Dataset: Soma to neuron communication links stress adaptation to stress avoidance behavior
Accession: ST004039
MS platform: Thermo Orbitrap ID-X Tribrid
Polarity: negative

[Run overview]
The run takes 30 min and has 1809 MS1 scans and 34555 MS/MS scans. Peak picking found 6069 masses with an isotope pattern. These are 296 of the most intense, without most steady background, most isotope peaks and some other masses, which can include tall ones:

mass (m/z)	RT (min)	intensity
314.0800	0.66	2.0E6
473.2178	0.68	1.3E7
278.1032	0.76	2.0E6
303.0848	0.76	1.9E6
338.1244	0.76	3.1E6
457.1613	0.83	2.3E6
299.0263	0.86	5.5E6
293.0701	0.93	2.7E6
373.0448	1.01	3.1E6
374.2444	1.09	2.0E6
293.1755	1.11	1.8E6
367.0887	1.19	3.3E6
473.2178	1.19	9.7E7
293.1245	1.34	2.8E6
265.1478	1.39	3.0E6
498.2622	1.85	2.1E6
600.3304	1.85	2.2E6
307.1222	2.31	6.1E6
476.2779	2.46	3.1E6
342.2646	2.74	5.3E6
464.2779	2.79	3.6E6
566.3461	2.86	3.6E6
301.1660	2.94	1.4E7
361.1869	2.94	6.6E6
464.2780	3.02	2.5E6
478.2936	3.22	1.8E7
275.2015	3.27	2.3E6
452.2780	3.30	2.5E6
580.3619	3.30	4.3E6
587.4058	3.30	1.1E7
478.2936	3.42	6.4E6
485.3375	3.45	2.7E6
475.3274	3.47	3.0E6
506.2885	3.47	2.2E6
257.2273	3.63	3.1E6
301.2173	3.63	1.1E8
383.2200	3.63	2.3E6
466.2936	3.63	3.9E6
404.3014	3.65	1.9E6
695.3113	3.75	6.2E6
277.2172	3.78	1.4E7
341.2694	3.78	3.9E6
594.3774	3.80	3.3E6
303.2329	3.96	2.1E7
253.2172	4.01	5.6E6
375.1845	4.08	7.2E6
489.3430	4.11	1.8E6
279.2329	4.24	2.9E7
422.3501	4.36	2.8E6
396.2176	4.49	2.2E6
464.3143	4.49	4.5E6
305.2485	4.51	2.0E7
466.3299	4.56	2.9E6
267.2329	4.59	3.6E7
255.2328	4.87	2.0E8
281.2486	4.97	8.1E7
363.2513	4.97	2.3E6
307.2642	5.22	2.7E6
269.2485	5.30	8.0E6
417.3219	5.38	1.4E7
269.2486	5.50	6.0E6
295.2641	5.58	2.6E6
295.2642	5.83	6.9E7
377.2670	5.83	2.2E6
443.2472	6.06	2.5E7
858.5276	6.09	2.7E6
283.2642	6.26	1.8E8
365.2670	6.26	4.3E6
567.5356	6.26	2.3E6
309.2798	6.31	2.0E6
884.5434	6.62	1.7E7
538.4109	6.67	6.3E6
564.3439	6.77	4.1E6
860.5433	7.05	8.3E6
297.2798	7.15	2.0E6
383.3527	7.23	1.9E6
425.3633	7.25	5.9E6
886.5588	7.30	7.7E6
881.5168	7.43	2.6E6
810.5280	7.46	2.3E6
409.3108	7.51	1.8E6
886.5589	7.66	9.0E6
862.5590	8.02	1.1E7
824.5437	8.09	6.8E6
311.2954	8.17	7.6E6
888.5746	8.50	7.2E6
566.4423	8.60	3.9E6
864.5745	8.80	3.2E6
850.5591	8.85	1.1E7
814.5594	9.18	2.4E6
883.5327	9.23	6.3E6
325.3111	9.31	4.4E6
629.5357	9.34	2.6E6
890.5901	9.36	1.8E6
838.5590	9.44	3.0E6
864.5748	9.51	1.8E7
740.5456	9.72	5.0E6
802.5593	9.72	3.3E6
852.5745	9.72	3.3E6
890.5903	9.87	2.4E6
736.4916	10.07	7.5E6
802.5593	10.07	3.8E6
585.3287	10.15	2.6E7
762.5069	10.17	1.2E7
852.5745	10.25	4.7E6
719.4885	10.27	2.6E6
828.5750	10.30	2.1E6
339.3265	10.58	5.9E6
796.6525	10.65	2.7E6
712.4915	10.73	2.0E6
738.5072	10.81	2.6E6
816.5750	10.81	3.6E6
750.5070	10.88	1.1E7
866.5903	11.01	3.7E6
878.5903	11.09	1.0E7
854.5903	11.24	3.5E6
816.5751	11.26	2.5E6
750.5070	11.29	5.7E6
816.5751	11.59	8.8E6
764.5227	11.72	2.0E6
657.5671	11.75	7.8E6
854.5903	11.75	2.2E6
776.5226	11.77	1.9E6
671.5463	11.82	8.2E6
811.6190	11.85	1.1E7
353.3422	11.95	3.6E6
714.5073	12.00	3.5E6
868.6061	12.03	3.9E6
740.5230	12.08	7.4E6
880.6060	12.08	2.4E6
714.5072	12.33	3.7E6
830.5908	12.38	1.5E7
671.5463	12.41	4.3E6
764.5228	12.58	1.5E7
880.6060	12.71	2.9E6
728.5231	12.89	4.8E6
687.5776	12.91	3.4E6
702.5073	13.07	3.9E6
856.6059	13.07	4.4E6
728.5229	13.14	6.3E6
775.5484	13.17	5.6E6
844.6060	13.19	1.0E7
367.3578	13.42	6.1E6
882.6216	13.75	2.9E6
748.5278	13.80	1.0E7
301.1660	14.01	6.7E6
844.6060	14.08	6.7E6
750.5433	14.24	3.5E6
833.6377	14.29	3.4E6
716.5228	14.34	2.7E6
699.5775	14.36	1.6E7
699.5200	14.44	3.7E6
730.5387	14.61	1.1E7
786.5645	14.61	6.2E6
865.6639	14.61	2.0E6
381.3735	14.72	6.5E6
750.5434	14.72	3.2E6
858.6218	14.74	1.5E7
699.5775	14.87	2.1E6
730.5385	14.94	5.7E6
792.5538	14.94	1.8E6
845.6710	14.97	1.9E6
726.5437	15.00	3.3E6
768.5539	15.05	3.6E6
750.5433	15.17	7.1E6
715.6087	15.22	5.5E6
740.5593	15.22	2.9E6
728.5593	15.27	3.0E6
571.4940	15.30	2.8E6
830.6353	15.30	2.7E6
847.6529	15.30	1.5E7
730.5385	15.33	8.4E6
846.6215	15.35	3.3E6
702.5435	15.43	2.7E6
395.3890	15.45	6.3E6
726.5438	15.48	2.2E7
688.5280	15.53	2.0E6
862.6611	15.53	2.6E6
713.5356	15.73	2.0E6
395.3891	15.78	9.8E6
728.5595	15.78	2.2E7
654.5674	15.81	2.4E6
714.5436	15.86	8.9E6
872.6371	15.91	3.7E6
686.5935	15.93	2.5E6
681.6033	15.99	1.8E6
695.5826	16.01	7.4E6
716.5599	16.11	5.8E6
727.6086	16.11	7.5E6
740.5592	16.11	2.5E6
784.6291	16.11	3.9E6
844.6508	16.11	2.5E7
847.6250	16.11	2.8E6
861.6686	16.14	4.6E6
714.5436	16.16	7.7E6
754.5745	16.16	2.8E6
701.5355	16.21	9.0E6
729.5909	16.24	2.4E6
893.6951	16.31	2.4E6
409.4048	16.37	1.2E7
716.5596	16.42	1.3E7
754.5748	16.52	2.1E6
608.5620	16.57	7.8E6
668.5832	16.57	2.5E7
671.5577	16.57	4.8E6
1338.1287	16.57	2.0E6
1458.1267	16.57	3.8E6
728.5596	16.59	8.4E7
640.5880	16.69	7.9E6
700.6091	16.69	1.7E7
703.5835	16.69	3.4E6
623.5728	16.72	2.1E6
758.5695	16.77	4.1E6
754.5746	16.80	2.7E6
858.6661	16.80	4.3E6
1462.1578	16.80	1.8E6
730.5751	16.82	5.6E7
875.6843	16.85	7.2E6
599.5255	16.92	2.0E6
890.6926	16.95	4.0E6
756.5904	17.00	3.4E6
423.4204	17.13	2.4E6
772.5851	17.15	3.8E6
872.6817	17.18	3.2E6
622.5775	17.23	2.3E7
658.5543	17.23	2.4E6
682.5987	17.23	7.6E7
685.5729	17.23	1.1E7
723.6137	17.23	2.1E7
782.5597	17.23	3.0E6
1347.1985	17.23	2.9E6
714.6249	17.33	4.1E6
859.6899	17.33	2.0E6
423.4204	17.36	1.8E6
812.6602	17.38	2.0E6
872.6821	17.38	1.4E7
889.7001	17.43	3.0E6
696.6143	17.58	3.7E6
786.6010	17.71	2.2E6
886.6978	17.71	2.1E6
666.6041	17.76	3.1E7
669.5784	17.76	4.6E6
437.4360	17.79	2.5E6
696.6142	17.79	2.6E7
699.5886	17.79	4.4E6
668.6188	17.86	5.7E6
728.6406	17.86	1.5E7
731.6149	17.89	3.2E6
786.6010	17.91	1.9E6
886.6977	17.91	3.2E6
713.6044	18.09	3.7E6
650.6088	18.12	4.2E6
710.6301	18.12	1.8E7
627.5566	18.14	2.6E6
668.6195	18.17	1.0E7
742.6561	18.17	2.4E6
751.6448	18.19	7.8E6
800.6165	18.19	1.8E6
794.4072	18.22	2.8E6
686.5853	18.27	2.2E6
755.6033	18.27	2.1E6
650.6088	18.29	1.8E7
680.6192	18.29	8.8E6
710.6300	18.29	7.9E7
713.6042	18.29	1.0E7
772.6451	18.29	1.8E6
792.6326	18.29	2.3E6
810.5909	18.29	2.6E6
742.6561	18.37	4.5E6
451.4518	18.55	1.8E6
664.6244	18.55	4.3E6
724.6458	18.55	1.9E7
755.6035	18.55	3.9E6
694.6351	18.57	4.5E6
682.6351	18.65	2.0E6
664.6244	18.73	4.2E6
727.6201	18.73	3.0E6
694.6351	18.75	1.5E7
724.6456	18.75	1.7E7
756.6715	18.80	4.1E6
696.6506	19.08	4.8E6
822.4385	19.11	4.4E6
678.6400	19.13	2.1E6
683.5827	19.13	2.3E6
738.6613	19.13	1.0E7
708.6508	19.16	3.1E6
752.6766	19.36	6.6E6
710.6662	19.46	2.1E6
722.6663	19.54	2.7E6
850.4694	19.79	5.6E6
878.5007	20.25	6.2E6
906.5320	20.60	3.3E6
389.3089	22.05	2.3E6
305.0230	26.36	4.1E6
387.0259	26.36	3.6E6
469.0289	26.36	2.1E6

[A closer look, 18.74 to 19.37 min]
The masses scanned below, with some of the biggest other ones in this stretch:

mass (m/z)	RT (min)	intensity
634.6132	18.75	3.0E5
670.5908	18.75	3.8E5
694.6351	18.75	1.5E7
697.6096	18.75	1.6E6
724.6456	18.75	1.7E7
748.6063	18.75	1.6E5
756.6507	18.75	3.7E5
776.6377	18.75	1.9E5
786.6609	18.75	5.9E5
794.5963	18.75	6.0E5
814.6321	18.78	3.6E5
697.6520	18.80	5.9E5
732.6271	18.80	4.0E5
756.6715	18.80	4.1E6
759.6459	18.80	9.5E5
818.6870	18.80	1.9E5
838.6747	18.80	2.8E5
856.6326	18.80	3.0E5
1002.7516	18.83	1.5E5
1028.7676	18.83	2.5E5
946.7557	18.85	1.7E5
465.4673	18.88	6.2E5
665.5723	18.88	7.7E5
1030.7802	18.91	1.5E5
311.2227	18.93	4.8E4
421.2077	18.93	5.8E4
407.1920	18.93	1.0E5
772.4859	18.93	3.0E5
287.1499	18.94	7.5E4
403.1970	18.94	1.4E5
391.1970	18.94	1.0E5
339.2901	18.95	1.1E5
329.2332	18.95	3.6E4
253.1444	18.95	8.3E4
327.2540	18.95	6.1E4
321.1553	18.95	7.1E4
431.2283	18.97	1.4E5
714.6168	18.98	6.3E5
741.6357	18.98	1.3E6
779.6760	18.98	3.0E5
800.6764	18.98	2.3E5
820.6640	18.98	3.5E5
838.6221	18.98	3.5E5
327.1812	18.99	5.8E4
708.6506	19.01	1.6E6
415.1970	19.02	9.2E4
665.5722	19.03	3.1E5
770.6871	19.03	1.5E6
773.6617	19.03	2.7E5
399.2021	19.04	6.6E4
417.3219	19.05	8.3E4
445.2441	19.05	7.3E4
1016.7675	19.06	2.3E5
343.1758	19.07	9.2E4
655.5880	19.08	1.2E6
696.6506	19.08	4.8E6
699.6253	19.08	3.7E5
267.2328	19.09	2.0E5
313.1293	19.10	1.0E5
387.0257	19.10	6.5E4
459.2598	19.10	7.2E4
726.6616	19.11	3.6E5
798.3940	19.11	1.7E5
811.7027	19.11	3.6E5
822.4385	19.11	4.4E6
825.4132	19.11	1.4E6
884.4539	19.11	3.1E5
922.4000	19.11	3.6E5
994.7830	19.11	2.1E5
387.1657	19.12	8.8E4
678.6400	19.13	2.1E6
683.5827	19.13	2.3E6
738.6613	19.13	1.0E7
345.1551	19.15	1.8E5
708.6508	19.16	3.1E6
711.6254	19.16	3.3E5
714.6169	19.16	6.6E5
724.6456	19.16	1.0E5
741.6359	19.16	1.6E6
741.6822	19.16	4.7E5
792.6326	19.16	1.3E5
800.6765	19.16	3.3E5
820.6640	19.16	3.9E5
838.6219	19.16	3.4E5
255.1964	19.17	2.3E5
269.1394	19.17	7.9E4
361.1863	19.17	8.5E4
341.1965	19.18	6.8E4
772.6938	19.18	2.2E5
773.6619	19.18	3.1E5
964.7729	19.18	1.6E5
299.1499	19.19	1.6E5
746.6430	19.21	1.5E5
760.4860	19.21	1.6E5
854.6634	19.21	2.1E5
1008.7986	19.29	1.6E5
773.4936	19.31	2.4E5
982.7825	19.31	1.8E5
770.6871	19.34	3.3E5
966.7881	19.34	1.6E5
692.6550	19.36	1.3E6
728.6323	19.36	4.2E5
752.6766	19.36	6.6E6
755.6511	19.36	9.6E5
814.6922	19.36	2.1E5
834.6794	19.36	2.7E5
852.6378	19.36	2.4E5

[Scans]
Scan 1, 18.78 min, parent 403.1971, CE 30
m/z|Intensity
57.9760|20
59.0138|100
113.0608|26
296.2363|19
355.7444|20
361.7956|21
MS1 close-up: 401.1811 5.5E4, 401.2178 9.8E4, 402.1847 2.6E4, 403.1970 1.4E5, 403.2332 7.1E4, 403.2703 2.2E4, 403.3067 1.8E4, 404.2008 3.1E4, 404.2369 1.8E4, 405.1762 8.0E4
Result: Composition C19H31O9-; not identified further. A better scan would help confirm this. (p = 0.96).
Peak assignments: 113.0608 C6H9O2-; 59.0138 C2H3O2-

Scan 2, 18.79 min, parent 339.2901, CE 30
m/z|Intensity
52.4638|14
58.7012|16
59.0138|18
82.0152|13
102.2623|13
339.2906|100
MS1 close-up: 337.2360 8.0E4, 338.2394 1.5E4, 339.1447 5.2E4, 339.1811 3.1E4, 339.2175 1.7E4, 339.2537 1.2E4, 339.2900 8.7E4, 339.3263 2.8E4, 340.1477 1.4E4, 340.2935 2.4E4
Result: Tentative composition C21H39O3-. A better scan would help confirm this. The spectrum may be mixed.

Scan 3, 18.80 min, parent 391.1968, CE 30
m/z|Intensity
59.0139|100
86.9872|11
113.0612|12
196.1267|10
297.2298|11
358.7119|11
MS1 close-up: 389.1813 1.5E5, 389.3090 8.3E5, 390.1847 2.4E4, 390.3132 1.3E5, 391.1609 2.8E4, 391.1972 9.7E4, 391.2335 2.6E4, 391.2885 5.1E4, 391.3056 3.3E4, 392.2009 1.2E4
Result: Tentative composition C18H31O9-. A better scan would help confirm this. (p = 0.83) The spectrum may be mixed.
Peak assignments: 113.0612 C6H9O2-; 59.0139 C2H3O2-

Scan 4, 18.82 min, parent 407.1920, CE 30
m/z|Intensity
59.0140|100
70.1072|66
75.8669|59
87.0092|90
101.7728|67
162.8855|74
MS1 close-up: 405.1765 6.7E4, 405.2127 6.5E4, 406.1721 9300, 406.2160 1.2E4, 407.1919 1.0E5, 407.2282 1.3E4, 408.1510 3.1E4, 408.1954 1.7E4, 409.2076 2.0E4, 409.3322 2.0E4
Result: Composition C18H31O10-; not identified further. Some main peaks are unassigned, so the spectrum may be mixed.

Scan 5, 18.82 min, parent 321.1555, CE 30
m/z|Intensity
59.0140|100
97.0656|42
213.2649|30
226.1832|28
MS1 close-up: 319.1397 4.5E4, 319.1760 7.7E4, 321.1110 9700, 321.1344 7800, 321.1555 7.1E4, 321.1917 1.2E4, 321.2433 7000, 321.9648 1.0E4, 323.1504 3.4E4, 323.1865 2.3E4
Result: Tentative composition C14H25O8-. (p = 0.54).
Peak assignments: 97.0656 C6H9O-; 59.0140 C2H3O2-

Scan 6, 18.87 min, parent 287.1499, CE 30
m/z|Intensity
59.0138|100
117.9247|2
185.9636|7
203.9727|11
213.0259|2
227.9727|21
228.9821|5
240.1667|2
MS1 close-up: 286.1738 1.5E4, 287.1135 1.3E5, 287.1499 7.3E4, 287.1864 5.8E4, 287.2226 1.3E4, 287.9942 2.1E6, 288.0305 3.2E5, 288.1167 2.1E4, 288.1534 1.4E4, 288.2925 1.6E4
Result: Tentative composition C14H23O6-. (p = 0.57) The spectrum may be mixed.
Peak assignments: 59.0138 C2H3O2-

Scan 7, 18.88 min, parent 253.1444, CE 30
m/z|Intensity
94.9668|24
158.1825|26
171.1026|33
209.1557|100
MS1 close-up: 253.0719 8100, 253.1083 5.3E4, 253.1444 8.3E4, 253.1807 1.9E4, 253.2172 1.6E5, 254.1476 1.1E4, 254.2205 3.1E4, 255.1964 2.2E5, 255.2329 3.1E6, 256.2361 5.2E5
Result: Likely formula C14H22O4 ([M-H]-, ion C14H21O4-). The spectrum may be mixed.

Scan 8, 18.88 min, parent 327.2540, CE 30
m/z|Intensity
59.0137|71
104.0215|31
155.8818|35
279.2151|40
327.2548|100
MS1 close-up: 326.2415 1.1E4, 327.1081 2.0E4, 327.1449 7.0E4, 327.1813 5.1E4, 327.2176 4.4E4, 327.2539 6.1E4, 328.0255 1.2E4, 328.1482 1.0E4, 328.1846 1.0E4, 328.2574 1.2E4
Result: Tentative composition C19H35O4-. The spectrum may be mixed.

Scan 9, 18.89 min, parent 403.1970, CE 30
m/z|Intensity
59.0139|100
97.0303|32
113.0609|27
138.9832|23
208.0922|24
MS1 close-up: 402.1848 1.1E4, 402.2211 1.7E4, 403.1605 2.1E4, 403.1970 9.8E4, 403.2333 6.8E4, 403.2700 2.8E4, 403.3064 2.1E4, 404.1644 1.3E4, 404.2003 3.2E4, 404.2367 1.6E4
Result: Tentative composition C19H31O9-. (p = 0.53) The spectrum may be mixed.
Peak assignments: 113.0609 C6H9O2-; 97.0303 C5H5O2-; 59.0139 C2H3O2-

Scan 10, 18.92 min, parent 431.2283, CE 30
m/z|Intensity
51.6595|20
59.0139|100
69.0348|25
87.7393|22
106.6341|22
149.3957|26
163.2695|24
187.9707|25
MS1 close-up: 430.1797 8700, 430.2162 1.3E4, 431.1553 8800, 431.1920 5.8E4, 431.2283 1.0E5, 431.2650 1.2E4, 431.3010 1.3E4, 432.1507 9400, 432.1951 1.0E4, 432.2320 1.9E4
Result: Composition C21H35O9-; not identified further. A better scan would help confirm this. Some main peaks are unassigned, so the spectrum may be mixed. The spectrum may be mixed.

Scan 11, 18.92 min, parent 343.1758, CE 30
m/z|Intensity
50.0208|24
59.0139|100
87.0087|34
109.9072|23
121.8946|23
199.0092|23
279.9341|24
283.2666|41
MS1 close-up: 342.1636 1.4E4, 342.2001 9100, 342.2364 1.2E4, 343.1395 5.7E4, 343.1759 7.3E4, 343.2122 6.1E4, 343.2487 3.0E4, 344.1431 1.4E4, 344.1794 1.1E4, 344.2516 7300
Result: Tentative composition C17H27O7-. The spectrum may be mixed.

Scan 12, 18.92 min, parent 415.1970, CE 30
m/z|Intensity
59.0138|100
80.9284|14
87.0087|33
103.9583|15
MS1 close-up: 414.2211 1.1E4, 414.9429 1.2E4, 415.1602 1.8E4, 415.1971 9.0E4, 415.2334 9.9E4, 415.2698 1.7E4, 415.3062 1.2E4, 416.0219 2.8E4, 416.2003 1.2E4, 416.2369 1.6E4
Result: Composition C20H31O9-; not identified further. A better scan would help confirm this. (p = 0.96) The spectrum may be mixed.
Peak assignments: 87.0087 C3H3O3-; 59.0138 C2H3O2-

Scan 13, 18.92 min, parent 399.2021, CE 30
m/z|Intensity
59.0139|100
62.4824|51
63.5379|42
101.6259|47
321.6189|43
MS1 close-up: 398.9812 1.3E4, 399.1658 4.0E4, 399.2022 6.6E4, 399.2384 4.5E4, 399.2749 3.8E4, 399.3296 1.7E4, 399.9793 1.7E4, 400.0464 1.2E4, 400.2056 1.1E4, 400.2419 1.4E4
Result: Tentative composition C20H31O8-. A better scan would help confirm this. Some main peaks are unassigned, so the spectrum may be mixed. The spectrum may be mixed.

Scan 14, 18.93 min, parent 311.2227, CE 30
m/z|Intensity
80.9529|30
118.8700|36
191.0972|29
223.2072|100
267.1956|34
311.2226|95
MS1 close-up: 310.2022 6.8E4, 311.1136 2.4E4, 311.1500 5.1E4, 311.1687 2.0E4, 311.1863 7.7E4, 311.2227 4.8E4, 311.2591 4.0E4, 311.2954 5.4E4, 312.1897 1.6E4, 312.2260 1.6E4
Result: Tentative composition C18H31O4-. (p = 0.77) The spectrum may be mixed.
Peak assignments: 311.2226 precursor; 267.1956 C16H27O3-; 223.2072 C15H27O-

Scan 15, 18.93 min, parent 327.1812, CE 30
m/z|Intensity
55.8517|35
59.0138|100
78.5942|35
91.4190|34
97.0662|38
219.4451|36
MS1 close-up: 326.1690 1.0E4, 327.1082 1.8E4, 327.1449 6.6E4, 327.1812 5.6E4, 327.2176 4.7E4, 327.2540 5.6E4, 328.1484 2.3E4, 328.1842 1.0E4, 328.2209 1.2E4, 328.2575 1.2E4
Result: Composition C17H27O6-; not identified further. The spectrum may be mixed.

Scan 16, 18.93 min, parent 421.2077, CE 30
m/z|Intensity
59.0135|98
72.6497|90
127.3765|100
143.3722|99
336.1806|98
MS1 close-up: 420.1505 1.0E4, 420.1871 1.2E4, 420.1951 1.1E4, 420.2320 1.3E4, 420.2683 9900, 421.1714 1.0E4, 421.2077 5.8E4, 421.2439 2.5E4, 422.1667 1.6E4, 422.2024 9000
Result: Composition C19H33O10-; not identified further. Another ion of the same compound would help confirm this. Some main peaks are unassigned, so the spectrum may be mixed.

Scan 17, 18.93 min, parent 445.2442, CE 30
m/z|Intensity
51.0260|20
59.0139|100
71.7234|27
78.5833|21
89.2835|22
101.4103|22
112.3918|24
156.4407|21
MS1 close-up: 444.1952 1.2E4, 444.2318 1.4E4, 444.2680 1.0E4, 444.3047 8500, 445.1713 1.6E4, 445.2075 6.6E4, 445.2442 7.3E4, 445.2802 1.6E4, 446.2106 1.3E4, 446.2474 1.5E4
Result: Tentative composition C22H37O9-. A better scan would help confirm this. Some main peaks are unassigned, so the spectrum may be mixed. The spectrum may be mixed.

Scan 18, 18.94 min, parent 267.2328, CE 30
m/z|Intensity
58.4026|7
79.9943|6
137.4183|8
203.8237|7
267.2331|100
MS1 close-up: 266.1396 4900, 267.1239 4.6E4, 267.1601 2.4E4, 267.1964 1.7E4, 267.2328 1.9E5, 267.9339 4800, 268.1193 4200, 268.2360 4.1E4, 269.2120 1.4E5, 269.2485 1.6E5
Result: Composition C17H31O2-; not identified further. A better scan would help confirm this.

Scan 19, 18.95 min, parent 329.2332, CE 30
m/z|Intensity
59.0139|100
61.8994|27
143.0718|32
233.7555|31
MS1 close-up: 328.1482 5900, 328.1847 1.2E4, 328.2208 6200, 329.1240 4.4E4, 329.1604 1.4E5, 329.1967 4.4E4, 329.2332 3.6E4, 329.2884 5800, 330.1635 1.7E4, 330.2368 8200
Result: Tentative composition C18H33O5-. (p = 0.85) The spectrum may be mixed.
Peak assignments: 143.0718 C7H11O3-; 59.0139 C2H3O2-

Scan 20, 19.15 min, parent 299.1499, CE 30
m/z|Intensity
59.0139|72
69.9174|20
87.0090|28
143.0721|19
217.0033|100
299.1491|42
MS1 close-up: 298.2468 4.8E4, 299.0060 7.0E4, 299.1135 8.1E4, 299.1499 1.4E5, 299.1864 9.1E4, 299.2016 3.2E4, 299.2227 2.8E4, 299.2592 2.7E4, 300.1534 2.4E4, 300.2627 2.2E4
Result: Tentative composition C15H23O6-. Another ion of the same compound would help confirm this. The spectrum may be mixed.

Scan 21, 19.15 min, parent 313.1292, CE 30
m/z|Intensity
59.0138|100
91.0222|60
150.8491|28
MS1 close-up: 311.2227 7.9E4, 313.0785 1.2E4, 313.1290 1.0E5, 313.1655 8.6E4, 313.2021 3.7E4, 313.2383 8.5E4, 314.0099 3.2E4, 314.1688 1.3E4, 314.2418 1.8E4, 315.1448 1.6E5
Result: Tentative composition C15H21O7-. Another ion of the same compound would help confirm this. (p = 0.87) The spectrum may be mixed.
Peak assignments: 59.0138 C2H3O2-

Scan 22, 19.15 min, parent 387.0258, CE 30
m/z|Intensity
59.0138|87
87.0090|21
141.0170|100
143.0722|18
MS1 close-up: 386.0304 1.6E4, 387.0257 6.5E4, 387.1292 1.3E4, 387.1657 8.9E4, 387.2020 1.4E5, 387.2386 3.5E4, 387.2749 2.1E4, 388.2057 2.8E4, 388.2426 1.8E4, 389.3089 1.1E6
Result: Probably not a sample metabolite as such: salt cluster ion, C10H15O10Na4-. (p = 0.83) The spectrum may be mixed.

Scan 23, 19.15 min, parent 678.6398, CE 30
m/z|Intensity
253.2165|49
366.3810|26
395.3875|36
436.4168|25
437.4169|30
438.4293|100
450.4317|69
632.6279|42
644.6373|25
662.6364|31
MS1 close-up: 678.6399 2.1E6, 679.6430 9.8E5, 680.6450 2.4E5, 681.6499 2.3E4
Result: Tentative composition C43H84NO4-.

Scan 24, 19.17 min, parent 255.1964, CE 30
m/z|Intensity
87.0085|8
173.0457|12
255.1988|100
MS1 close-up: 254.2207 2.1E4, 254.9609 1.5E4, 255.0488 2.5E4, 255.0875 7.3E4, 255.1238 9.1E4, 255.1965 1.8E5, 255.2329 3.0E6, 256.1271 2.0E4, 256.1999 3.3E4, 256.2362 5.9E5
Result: Tentative composition C15H27O3-. The spectrum may be mixed.

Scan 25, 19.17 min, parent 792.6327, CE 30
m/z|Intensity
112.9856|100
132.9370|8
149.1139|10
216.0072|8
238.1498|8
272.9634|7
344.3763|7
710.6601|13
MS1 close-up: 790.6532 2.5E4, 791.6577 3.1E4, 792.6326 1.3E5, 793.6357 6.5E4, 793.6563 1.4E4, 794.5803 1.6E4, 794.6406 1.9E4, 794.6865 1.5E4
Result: Appears at about the same time as scan 23, and the two masses fit one molecule, C43H85NO4, as [M-H]- there and [M+CF3COO]- here. Likely the lipid Cer 43:1;O3 (C43H85NO4, [M+CF3COO]-). Another ion of the same compound would help confirm this. (p = 0.73).
Peak assignments: 149.1139 C8H15F2-; 112.9856 C2F3O2-

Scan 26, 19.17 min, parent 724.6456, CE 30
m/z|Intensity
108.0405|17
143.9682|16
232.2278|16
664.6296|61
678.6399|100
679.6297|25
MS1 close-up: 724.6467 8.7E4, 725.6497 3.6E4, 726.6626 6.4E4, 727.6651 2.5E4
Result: Appears at about the same time as scan 25, and together they fit one molecule, C43H85NO4, as [M+CF3COO]- there and [M+HCOO]- here. The ion is then C44H86NO6-.

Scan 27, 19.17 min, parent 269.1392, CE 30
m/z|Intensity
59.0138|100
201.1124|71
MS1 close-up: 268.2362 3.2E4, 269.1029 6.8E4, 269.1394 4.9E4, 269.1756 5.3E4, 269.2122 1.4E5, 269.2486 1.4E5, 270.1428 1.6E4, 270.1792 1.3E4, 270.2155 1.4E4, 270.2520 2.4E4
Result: Tentative composition C14H21O5-. A better scan would help confirm this. (p = 0.77) The spectrum may be mixed.
Peak assignments: 201.1124 C10H17O4-; 59.0138 C2H3O2-

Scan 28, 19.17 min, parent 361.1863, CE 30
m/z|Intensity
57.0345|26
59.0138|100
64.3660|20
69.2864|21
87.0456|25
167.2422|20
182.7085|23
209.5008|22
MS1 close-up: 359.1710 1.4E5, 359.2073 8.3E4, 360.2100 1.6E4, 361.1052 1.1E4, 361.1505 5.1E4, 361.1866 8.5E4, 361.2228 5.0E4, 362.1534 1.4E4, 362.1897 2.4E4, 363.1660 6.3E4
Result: Composition C17H29O8-; not identified further. (p = 0.99) The spectrum may be mixed.
Peak assignments: 87.0456 C4H7O2-; 59.0138 C2H3O2-; 57.0345 C3H5O-

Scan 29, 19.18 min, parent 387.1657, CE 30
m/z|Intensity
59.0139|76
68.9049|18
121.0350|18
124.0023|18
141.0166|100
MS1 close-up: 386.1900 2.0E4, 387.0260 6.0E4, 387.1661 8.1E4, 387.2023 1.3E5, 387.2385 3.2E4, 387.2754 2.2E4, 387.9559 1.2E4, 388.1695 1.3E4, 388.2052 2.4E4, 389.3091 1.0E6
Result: Tentative composition C18H27O9-. Some main peaks are unassigned, so the spectrum may be mixed. The spectrum may be mixed.

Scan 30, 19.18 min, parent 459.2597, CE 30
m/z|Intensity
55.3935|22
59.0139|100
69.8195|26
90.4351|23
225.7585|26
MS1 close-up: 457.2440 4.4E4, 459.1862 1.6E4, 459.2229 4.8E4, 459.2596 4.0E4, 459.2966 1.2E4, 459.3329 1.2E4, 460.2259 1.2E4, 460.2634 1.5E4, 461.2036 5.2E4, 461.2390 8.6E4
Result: Tentative composition C23H39O9-. A better scan would help confirm this. (p = 0.71) The spectrum may be mixed.
Peak assignments: 59.0139 C2H3O2-

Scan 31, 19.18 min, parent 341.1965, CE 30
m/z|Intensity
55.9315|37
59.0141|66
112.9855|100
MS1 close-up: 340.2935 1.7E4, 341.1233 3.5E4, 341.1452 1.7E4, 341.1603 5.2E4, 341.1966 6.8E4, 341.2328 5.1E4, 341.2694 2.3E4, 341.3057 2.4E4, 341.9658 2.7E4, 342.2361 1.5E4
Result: Tentative composition C18H29O6-. The spectrum may be mixed.

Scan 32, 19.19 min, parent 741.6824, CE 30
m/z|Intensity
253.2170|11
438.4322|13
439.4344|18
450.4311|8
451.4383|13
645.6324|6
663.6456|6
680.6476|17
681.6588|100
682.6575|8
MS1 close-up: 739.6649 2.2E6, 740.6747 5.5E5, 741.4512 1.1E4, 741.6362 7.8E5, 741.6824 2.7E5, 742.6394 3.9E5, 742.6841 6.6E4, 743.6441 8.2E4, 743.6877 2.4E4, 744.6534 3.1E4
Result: Tentative composition C45H90NO6-. The selected precursor is its M+1 isotope peak. The spectrum may be mixed.

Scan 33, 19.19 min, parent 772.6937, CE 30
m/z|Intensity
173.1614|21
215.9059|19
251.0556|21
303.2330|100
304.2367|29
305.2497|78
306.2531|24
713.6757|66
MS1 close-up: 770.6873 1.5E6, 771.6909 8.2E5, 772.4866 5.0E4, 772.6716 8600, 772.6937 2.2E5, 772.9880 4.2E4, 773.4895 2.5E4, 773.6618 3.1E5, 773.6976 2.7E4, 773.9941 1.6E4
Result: Tentative composition C46H92NO7-. The selected precursor is its M+2 isotope peak.

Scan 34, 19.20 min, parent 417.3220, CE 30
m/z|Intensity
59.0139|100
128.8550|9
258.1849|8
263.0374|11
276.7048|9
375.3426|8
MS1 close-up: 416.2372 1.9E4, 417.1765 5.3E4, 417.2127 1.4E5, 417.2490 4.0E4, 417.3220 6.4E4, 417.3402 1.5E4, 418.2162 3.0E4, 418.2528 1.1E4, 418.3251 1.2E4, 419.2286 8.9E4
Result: Tentative composition C23H45O6-. (p = 0.60) The spectrum may be mixed.
Peak assignments: 59.0139 C2H3O2-

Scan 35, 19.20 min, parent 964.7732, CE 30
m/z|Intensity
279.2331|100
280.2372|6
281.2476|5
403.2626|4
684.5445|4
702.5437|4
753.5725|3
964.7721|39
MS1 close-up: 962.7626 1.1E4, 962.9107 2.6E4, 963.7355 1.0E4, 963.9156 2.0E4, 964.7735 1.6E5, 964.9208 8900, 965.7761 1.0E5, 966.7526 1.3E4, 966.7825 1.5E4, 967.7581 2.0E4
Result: [M-H]- of C57H108NO8P; a weak lead is CCCCCC=CCC=CCCCCCCCC(=O)OC(COC=CCCCCCCCCCCCCCCCCCC)COP(=O)(O)OCCNC(=O)CCCCCCCCCCCCC or something close to it. (p = 0.53). Class: Glycerophospholipids.
Peak assignments: 964.7721 precursor; 702.5437 C39H77NO7P-; 279.2331 C18H31O2-

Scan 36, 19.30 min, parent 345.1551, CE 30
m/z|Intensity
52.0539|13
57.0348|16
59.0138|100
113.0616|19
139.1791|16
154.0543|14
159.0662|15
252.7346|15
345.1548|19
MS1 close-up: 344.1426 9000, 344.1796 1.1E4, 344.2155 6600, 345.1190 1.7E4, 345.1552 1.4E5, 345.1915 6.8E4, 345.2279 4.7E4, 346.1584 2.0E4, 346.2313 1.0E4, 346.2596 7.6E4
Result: Composition C16H25O8-; not identified further. (p = 0.97).
Peak assignments: 345.1548 precursor; 159.0662 C7H11O4-; 113.0616 C6H9O2-; 59.0138 C2H3O2-; 57.0348 C3H5O-

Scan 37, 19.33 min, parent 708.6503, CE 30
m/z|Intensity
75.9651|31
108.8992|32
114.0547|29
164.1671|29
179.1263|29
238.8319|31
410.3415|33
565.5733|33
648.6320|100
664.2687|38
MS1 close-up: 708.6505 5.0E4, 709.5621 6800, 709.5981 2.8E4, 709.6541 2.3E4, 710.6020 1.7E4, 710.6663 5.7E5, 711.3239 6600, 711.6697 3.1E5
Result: Composition C44H86NO5-; not identified further. Some main peaks are unassigned, so the spectrum may be mixed.

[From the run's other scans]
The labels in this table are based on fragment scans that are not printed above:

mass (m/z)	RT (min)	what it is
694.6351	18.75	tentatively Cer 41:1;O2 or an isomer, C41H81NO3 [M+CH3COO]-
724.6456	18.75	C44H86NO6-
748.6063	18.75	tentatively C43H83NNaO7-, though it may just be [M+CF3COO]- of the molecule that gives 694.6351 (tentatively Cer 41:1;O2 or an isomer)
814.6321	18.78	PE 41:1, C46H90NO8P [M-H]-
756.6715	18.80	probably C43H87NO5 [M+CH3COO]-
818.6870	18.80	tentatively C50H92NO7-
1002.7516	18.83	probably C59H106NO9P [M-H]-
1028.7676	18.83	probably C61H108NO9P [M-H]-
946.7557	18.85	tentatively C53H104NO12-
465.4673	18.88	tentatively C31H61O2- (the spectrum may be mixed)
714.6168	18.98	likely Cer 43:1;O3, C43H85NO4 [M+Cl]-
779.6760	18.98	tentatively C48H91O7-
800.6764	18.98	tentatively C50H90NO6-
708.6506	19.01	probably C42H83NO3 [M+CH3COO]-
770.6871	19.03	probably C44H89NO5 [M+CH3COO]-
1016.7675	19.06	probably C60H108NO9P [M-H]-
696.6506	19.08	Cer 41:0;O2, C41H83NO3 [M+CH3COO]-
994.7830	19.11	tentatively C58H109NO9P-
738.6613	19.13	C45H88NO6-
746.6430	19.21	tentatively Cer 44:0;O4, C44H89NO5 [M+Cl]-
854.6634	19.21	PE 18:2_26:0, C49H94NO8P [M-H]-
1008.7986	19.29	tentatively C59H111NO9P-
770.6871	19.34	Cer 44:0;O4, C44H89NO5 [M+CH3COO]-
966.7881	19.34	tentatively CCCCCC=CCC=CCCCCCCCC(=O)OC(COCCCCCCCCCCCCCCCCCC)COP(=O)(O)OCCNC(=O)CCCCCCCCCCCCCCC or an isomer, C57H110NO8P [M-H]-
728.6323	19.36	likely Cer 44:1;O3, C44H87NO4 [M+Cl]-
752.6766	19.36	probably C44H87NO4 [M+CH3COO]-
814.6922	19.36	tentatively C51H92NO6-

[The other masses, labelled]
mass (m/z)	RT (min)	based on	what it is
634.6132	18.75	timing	probably [M-H]- of the molecule that gives 694.6351 (tentatively Cer 41:1;O2 or an isomer)
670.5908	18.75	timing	probably [M+Cl]- of the molecule that gives 694.6351 (tentatively Cer 41:1;O2 or an isomer)
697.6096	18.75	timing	probably [M+NO3]- of the molecule that gives 694.6351 (tentatively Cer 41:1;O2 or an isomer)
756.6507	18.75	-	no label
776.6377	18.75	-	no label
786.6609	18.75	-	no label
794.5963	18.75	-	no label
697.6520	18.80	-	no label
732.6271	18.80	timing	probably [M+Cl]- of the molecule that gives 756.6715 (C43H87NO5)
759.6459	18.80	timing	probably [M+NO3]- of the molecule that gives 756.6715 (C43H87NO5)
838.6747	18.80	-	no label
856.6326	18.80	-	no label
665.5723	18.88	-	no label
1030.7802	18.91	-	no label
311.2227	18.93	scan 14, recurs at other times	tentatively C18H31O4- (the spectrum may be mixed) (perhaps background, or a peak's tail)
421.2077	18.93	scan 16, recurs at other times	probably C19H33O10- (the spectrum may be mixed) (perhaps background, or a peak's tail)
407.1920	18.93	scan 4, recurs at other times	probably C18H31O10- (the spectrum may be mixed) (perhaps background, or a peak's tail)
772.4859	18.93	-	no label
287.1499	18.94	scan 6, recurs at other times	tentatively C14H23O6- (the spectrum may be mixed) (perhaps background, or a peak's tail)
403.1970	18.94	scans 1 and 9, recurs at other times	probably C19H31O9- (perhaps background, or a peak's tail)
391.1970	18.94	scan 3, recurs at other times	tentatively C18H31O9- (the spectrum may be mixed) (perhaps background, or a peak's tail)
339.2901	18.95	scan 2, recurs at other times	tentatively C21H39O3- (the spectrum may be mixed) (perhaps background, or a peak's tail)
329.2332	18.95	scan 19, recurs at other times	tentatively C18H33O5- (the spectrum may be mixed) (perhaps background, or a peak's tail)
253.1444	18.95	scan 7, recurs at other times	probably C14H22O4 [M-H]- (the spectrum may be mixed) (perhaps background, or a peak's tail)
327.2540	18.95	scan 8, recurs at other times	tentatively C19H35O4- (the spectrum may be mixed) (perhaps background, or a peak's tail)
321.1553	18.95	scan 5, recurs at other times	tentatively C14H25O8- (perhaps background, or a peak's tail)
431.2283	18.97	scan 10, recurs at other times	probably C21H35O9- (the spectrum may be mixed) (perhaps background, or a peak's tail)
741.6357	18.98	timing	probably [M+NO3]- of the molecule that gives 714.6168 (likely Cer 43:1;O3)
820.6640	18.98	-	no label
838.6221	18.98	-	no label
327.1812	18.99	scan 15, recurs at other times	probably C17H27O6- (the spectrum may be mixed) (perhaps background, or a peak's tail)
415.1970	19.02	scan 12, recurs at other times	probably C20H31O9- (the spectrum may be mixed) (perhaps background, or a peak's tail)
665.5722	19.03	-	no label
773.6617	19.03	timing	probably [M+NO3]- of the molecule that gives 770.6871 (C44H89NO5)
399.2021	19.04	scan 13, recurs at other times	tentatively C20H31O8- (the spectrum may be mixed) (perhaps background, or a peak's tail)
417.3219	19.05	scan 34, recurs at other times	tentatively C23H45O6- (the spectrum may be mixed) (perhaps background, or a peak's tail)
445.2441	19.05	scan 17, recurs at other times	tentatively C22H37O9- (the spectrum may be mixed) (perhaps background, or a peak's tail)
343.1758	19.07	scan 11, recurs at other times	tentatively C17H27O7- (the spectrum may be mixed) (perhaps background, or a peak's tail)
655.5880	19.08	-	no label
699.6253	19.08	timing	probably [M+NO3]- of the molecule that gives 696.6506 (Cer 41:0;O2)
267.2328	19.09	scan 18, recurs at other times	probably C17H31O2- (perhaps background, or a peak's tail)
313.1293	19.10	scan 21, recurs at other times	tentatively C15H21O7- (the spectrum may be mixed) (perhaps background, or a peak's tail)
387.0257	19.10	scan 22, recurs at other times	probably a salt cluster ion (perhaps background, or a peak's tail)
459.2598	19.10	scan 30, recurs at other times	tentatively C23H39O9- (the spectrum may be mixed) (perhaps background, or a peak's tail)
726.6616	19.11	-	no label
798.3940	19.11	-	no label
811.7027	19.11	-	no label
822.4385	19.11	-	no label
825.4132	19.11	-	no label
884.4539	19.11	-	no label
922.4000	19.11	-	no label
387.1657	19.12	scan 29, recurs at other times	tentatively C18H27O9- (the spectrum may be mixed) (perhaps background, or a peak's tail)
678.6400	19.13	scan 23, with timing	probably [M-H]- of the molecule that gives 792.6326 (likely Cer 43:1;O3)
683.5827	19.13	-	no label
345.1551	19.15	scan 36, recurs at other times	C16H25O8- (perhaps background, or a peak's tail)
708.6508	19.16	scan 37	probably C44H86NO5- (the spectrum may be mixed)
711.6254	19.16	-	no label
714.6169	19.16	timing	probably [M+Cl]- of the molecule that gives 792.6326 (likely Cer 43:1;O3)
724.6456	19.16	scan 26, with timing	probably [M+HCOO]- of the molecule that gives 792.6326 (likely Cer 43:1;O3)
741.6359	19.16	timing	probably [M+NO3]- of the molecule that gives 792.6326 (likely Cer 43:1;O3)
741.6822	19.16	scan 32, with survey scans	probably an isotope peak of 738.6613
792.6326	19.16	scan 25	likely Cer 43:1;O3, C43H85NO4 [M+CF3COO]-
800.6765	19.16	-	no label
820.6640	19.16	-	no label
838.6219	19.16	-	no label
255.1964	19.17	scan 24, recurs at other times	tentatively C15H27O3- (the spectrum may be mixed) (perhaps background, or a peak's tail)
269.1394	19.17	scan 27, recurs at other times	tentatively C14H21O5- (the spectrum may be mixed) (perhaps background, or a peak's tail)
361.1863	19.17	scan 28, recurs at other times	C17H29O8- (the spectrum may be mixed) (perhaps background, or a peak's tail)
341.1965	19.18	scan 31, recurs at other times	tentatively C18H29O6- (the spectrum may be mixed) (perhaps background, or a peak's tail)
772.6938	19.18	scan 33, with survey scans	probably an isotope peak of 770.6873
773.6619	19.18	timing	probably [M+NO3]- of the molecule that gives 746.6430 (tentatively Cer 44:0;O4)
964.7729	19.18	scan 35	tentatively CCCCCC=CCC=CCCCCCCCC(=O)OC(COC=CCCCCCCCCCCCCCCCCCC)COP(=O)(O)OCCNC(=O)CCCCCCCCCCCCC or an isomer, C57H108NO8P [M-H]-
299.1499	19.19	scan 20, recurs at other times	tentatively C15H23O6- (the spectrum may be mixed) (perhaps background, or a peak's tail)
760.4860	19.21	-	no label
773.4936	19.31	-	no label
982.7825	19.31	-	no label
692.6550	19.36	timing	probably [M-H]- of the molecule that gives 728.6323 (likely Cer 44:1;O3)
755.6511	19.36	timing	probably [M+NO3]- of the molecule that gives 728.6323 (likely Cer 44:1;O3)
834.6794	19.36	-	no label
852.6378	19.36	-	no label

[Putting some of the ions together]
- At 18.75 min, 4 masses probably come from one molecule, tentatively Cer 41:1;O2 or an isomer (C41H81NO3): 694.6351 [M+CH3COO]-, 634.6132 [M-H]-, 670.5908 [M+Cl]- and 697.6096 [M+NO3]-.
- At 18.80 min, 3 masses probably come from one molecule, C43H87NO5: 756.6715 [M+CH3COO]-, 732.6271 [M+Cl]- and 759.6459 [M+NO3]-.
- At 18.98 min, 2 masses probably come from one molecule, likely Cer 43:1;O3 (C43H85NO4): 714.6168 [M+Cl]- and 741.6357 [M+NO3]-.
- At 19.03 min, 2 masses probably come from one molecule, C44H89NO5: 770.6871 [M+CH3COO]- and 773.6617 [M+NO3]-.
- At 19.08 min, 2 masses probably come from one molecule, Cer 41:0;O2 (C41H83NO3): 696.6506 [M+CH3COO]- and 699.6253 [M+NO3]-.
- At 19.16 min, 5 masses probably come from one molecule, likely Cer 43:1;O3 (C43H85NO4): 792.6326 [M+CF3COO]-, 678.6400 [M-H]-, 724.6456 [M+HCOO]-, 714.6169 [M+Cl]- and 741.6359 [M+NO3]-.
- At 19.21 min, 2 masses probably come from one molecule, tentatively Cer 44:0;O4 (C44H89NO5): 746.6430 [M+Cl]- and 773.6619 [M+NO3]-.
- At 19.36 min, 3 masses probably come from one molecule, likely Cer 44:1;O3 (C44H87NO4): 728.6323 [M+Cl]-, 692.6550 [M-H]- and 755.6511 [M+NO3]-.